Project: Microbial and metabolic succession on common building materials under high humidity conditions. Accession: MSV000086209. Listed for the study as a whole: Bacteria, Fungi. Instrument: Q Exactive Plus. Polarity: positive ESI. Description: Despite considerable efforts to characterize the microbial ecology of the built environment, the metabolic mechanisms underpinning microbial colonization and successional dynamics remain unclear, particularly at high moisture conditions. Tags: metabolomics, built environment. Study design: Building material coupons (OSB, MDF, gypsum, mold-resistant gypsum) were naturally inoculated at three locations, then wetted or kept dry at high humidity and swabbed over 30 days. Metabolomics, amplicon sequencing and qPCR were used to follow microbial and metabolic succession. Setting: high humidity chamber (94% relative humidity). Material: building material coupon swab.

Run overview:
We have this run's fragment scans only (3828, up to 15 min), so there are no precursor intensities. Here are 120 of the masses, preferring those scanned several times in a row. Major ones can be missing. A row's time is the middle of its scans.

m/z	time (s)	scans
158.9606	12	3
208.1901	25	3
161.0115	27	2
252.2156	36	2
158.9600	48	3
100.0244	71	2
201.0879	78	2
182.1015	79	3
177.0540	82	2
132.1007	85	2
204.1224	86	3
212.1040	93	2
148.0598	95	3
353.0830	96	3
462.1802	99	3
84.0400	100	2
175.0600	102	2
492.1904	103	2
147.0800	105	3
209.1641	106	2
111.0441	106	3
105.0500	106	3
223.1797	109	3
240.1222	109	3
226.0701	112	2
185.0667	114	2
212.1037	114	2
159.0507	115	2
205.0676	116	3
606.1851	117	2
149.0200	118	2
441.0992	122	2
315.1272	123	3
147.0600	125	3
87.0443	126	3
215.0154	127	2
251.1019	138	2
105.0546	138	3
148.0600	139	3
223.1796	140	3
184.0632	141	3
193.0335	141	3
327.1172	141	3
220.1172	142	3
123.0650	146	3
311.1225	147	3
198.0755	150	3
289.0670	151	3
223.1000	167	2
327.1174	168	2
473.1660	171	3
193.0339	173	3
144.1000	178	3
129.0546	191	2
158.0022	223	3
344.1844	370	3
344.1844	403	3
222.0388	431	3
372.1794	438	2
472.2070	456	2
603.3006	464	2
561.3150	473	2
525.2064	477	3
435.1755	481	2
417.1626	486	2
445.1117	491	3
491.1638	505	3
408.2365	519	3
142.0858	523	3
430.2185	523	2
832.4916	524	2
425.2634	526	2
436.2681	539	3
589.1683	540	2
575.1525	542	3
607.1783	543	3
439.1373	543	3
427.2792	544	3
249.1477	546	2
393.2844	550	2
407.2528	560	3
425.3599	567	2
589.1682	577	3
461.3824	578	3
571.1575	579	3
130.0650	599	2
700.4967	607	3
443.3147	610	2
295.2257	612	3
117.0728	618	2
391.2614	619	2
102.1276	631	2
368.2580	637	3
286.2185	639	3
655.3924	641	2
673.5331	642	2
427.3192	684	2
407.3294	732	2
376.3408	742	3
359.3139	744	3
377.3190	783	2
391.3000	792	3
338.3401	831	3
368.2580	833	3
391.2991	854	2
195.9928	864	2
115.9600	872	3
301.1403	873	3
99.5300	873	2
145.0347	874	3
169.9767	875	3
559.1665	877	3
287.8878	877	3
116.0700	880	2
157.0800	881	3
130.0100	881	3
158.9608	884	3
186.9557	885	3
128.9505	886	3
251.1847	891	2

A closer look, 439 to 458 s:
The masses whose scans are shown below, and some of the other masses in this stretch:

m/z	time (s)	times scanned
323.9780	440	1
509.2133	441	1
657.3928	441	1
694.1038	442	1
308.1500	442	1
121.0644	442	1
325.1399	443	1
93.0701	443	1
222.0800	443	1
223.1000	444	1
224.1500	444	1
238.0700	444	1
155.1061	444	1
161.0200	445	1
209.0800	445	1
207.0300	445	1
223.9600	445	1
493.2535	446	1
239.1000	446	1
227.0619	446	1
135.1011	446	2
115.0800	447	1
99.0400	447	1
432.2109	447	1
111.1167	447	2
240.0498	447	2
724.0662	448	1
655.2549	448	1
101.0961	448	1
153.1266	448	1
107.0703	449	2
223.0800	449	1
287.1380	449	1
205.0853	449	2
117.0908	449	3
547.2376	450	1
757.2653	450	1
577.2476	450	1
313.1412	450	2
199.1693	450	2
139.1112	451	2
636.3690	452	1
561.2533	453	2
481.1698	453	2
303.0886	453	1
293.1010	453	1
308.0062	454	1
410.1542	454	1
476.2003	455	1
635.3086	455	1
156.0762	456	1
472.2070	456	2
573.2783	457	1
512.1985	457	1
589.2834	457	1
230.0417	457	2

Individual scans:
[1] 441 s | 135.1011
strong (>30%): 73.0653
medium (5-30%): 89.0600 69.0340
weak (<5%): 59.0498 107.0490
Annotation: [M+H]+ of C6H14O3, probably 2-(2-Ethoxyethoxy)ethanol, CCOCCOCCO. Class: Organooxygen compounds.
Peak assignments: 89.0600 C4H9O2+ (C2H6O lost); 73.0653 C4H9O+ (C2H6O2 lost); 69.0340 C4H5O+; 59.0498 C3H7O+ (C3H8O2 lost)
Candidates for C6H14O3 [M+H]+, with the chance of each: 2-(2-Ethoxyethoxy)ethanol, CCOCCOCCO (80%); not listed (20%)

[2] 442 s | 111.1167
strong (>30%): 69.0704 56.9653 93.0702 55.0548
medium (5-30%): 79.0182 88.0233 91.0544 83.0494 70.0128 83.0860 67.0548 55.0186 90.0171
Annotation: The ion is C8H15+. This scan alone may not settle the call.

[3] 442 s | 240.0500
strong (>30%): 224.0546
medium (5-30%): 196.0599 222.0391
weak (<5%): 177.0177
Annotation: Ion formula probably C10H10NO6+.

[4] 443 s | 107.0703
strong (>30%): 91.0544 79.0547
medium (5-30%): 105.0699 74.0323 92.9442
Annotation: C4H11O3+; most likely C4H10O3 as [M+H]+. No structure assigned. Some main peaks are unassigned, so the spectrum may be mixed.

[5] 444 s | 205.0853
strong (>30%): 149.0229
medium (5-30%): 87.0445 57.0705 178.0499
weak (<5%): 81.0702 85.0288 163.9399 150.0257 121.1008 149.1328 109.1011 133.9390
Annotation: The ion is C12H13O3+.
Peak assignments: 149.0229 C8H5O3+ (C4H8 lost); 121.1008 C9H13+ (C3O3 lost); 87.0445 C4H7O2+; 85.0288 C4H5O2+; 81.0702 C6H9+; 57.0705 C4H9+

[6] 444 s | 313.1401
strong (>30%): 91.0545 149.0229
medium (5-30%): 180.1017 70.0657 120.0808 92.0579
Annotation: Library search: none. No confident formula. Low-mass fragments fit 120.0808 C8H10N+, 91.0545 C7H7+, 70.0657 C4H8N+. Often a marker: 91.0545 (benzyl or tropylium), 70.0657 (proline immonium); isomers are possible.

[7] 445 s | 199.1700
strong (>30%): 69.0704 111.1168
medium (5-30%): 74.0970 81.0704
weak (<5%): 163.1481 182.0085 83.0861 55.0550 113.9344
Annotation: C12H23O2+; most likely C12H22O2 as [M+H]+. No structure assigned.
Peak assignments: 163.1481 C12H19+ (2 H2O lost); 111.1168 C8H15+ (C4H8O2 lost); 81.0704 C6H9+; 69.0704 C5H9+

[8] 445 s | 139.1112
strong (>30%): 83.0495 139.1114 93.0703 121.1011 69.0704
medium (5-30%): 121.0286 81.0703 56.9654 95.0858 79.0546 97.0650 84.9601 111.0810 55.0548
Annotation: The ion is C9H15O+.
Peak assignments: 139.1114 C9H15O+ (precursor); 121.1011 C9H13+ (H2O lost); 111.0810 C7H11O+ (C2H4 lost); 97.0650 C6H9O+ (C3H6 lost); 95.0858 C7H11+ (C2H4O lost); 93.0703 C7H9+ (C2H6O lost); 83.0495 C5H7O+ (C4H8 lost); 81.0703 C6H9+ (C3H6O lost); 79.0546 C6H7+ (C3H8O lost); 69.0704 C5H9+ (C4H6O lost); 55.0548 C4H7+ (C5H8O lost)

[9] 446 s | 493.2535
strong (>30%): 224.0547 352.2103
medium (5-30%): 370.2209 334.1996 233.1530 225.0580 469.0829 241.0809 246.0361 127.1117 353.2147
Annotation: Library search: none. Formula candidates: C25H37N2O8+ 0.23. Low-mass fragments fit 127.1117 C8H15O+.

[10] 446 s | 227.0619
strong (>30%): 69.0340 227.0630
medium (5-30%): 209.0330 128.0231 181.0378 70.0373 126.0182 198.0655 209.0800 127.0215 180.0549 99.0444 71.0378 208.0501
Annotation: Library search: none. No confident formula.

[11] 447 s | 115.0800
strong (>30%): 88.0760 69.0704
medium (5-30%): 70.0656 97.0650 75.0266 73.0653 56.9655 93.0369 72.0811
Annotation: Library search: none. No confident formula.

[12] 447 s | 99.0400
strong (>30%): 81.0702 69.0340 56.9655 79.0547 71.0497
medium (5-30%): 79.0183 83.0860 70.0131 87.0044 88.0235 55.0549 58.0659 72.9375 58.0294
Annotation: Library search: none. No confident formula.

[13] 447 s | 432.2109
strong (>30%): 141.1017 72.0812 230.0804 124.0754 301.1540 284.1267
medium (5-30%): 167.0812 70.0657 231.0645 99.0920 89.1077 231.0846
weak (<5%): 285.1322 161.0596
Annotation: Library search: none. Formula candidates: C22H30N3O6+ 0.36. Low-mass fragments fit 99.0920 C5H11N2+, 89.1077 C4H13N2+, 72.0812 C4H10N+, 70.0657 C4H8N+. Often a marker: 70.0657 (proline immonium); isomers are possible.

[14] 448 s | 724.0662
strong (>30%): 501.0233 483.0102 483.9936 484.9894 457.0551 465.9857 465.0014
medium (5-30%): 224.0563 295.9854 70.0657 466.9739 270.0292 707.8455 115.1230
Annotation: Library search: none. No confident formula. Low-mass fragments fit 115.1230 C6H15N2+, 70.0657 C4H8N+. Often a marker: 70.0657 (proline immonium); isomers are possible.

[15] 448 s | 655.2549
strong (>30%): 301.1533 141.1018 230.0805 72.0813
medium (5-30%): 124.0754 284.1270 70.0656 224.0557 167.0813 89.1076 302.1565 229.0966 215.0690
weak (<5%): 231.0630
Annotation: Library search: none. No confident formula. Low-mass fragments fit 89.1076 C4H13N2+, 72.0813 C4H10N+, 70.0656 C4H8N+. Often a marker: 70.0656 (proline immonium); isomers are possible.

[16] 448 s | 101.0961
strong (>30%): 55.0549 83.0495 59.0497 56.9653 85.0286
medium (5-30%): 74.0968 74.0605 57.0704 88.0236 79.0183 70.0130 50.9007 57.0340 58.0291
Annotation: The ion is C6H13O+. This scan alone may not settle the call.

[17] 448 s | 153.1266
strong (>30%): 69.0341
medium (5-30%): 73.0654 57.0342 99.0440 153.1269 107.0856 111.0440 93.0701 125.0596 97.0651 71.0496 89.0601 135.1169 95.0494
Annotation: The ion is C10H17O+.
Peak assignments: 153.1269 C10H17O+ (precursor); 135.1169 C10H15+ (H2O lost); 107.0856 C8H11+ (C2H6O lost); 97.0651 C6H9O+ (C4H8 lost); 95.0494 C6H7O+ (C4H10 lost); 93.0701 C7H9+ (C3H8O lost); 73.0654 C4H9O+ (C6H8 lost); 71.0496 C4H7O+ (C6H10 lost); 69.0341 C4H5O+ (C6H12 lost); 57.0342 C3H5O+ (C7H12 lost)

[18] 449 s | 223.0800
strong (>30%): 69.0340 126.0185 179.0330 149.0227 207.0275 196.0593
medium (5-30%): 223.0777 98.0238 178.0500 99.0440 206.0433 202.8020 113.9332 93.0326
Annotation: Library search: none. No confident formula. Low-mass fragments fit 126.0185 C5H4NO3+, 99.0440 C5H7O2+, 98.0238 C4H4NO2+, 69.0340 C4H5O+.

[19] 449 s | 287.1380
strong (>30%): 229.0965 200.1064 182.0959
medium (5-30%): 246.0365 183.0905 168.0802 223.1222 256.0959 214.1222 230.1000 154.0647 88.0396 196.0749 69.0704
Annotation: C16H19N2O3+; most likely C16H18N2O3 as [M+H]+. No structure assigned.
Peak assignments: 256.0959 C15H14NO3+ (CH5N lost); 229.0965 C13H13N2O2+ (C3H6O lost); 223.1222 C15H15N2+ (CH2O2 + H2O lost); 214.1222 C14H16NO+ (C2H3NO2 lost); 200.1064 C13H14NO+ (C3H5NO2 lost); 196.0749 C13H10NO+ (C3H9NO2 lost); 182.0959 C13H12N+; 168.0802 C12H10N+; 154.0647 C11H8N+; 88.0396 C3H6NO2+; 69.0704 C5H9+

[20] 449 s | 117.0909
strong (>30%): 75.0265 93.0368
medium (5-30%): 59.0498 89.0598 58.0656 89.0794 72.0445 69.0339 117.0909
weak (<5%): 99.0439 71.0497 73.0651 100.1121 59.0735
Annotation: C6H13O2+; most likely C6H12O2 as [M+H]+. No structure assigned. Some main peaks are unassigned, so the spectrum may be mixed.

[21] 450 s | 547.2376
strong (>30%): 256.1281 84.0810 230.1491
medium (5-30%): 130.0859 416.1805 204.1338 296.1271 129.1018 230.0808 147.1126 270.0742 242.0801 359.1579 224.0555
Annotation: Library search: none. No confident formula. Low-mass fragments fit 147.1126 C6H15N2O2+, 84.0810 C5H10N+. Often a marker: 84.0810 (lysine or pipecolate immonium); isomers are possible.

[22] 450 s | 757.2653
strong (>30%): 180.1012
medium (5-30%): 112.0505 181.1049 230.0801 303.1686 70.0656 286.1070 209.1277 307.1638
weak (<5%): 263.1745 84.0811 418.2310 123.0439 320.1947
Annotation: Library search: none. No confident formula. Low-mass fragments fit 112.0505 C4H6N3O+, 70.0656 C4H8N+.

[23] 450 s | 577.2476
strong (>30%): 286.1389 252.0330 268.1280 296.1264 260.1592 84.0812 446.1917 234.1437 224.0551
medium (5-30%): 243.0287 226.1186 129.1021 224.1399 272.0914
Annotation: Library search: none. No confident formula. Low-mass fragments fit 129.1021 C6H13N2O+, 84.0812 C5H10N+. Often a marker: 84.0812 (lysine or pipecolate immonium); isomers are possible.

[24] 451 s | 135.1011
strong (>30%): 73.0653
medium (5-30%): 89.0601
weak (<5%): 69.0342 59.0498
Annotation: [M+H]+ of C6H14O3, probably 2-(2-Ethoxyethoxy)ethanol, CCOCCOCCO. Class: Organooxygen compounds.
Peak assignments: 89.0601 C4H9O2+ (C2H6O lost); 73.0653 C4H9O+ (C2H6O2 lost); 69.0342 C4H5O+
Candidates for C6H14O3 [M+H]+, with the chance of each: 2-(2-Ethoxyethoxy)ethanol, CCOCCOCCO (80%); not listed (20%)

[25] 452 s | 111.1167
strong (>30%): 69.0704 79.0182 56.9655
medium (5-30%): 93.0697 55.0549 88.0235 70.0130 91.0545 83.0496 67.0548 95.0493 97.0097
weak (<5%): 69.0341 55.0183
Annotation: The ion is C8H15+. This scan alone may not settle the call.

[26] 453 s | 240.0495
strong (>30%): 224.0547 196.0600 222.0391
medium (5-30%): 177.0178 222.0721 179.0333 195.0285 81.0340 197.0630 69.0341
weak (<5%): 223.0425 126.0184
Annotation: Ion formula probably C10H10NO6+.
Peak assignments: 222.0391 C10H8NO5+ (H2O lost); 196.0600 C9H10NO4+ (CO2 lost); 195.0285 C9H7O5+ (CH3NO lost); 179.0333 C9H7O4+ (CH3NO2 lost); 177.0178 C9H5O4+ (CH5NO2 lost); 81.0340 C5H5O+; 69.0341 C4H5O+
Candidates for C10H9NO6 [M+H]+, with the chance of each: DCPG, NC(C(=O)O)c1ccc(C(=O)O)c(C(=O)O)c1 (18%); not listed (82%)

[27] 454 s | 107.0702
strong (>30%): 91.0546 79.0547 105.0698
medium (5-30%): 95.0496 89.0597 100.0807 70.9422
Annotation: The ion is C4H11O3+. This scan alone may not settle the call. Some main peaks are unassigned, so the spectrum may be mixed.

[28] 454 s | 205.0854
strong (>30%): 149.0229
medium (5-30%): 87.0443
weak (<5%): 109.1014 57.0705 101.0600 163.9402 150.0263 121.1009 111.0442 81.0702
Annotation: [M+H-H2O]+ of C12H14O4; best candidate, uncertain: Monobutyl phthalate, CCCCOC(=O)c1ccccc1C(=O)O.
Peak assignments: 149.0229 C8H5O3+ (C4H8 lost); 101.0600 C5H9O2+; 87.0443 C4H7O2+; 57.0705 C4H9+
Candidates for C12H14O4 [M+H-H2O]+, with the chance of each: Monobutyl phthalate, CCCCOC(=O)c1ccccc1C(=O)O (65%); not listed (35%)

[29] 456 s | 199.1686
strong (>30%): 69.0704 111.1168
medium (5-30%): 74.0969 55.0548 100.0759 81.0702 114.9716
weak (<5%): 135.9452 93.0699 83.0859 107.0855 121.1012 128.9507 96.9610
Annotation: C12H23O2+; most likely C12H22O2 as [M+H]+. No structure assigned.
Peak assignments: 111.1168 C8H15+ (C4H8O2 lost); 81.0702 C6H9+; 69.0704 C5H9+; 55.0548 C4H7+

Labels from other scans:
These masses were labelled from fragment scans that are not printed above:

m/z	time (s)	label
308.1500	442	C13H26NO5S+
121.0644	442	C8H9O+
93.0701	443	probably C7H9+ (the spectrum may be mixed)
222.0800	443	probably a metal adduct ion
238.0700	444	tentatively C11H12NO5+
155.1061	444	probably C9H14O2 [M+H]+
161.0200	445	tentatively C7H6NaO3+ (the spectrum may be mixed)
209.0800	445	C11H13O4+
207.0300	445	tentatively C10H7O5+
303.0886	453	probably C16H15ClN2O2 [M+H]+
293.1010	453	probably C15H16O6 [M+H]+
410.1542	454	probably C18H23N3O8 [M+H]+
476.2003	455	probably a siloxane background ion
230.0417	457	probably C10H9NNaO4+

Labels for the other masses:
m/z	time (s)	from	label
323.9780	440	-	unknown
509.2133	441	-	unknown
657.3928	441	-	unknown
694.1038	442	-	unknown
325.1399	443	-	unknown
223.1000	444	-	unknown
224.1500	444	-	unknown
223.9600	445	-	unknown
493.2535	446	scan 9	unknown
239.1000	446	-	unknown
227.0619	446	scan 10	unknown
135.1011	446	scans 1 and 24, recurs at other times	likely 2-(2-Ethoxyethoxy)ethanol, C6H14O3 [M+H]+, usually a lab contaminant (perhaps background, or a peak's tail)
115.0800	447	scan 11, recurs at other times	unknown (perhaps background, or a peak's tail)
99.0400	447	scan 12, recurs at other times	unknown (perhaps background, or a peak's tail)
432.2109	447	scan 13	unknown
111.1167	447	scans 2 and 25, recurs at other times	probably C8H15+ (perhaps background, or a peak's tail)
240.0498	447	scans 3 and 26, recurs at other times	tentatively C10H10NO6+ (perhaps background, or a peak's tail)
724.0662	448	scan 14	unknown
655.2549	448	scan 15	unknown
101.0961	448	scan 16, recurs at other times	probably C6H13O+ (perhaps background, or a peak's tail)
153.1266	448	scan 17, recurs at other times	C10H17O+ (perhaps background, or a peak's tail)
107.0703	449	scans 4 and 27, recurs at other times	probably C4H10O3 [M+H]+ (the spectrum may be mixed) (perhaps background, or a peak's tail)
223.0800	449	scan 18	unknown
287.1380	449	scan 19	probably C16H18N2O3 [M+H]+
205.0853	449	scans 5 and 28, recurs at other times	tentatively Monobutyl phthalate, C12H14O4 [M+H-H2O]+, usually a lab contaminant (perhaps background, or a peak's tail)
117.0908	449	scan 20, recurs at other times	probably C6H12O2 [M+H]+ (the spectrum may be mixed) (perhaps background, or a peak's tail)
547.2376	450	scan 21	unknown
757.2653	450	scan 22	unknown
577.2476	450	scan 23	unknown
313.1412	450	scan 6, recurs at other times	unknown (perhaps background, or a peak's tail)
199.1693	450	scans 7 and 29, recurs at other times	probably C12H22O2 [M+H]+ (perhaps background, or a peak's tail)
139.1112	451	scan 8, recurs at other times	C9H15O+ (perhaps background, or a peak's tail)
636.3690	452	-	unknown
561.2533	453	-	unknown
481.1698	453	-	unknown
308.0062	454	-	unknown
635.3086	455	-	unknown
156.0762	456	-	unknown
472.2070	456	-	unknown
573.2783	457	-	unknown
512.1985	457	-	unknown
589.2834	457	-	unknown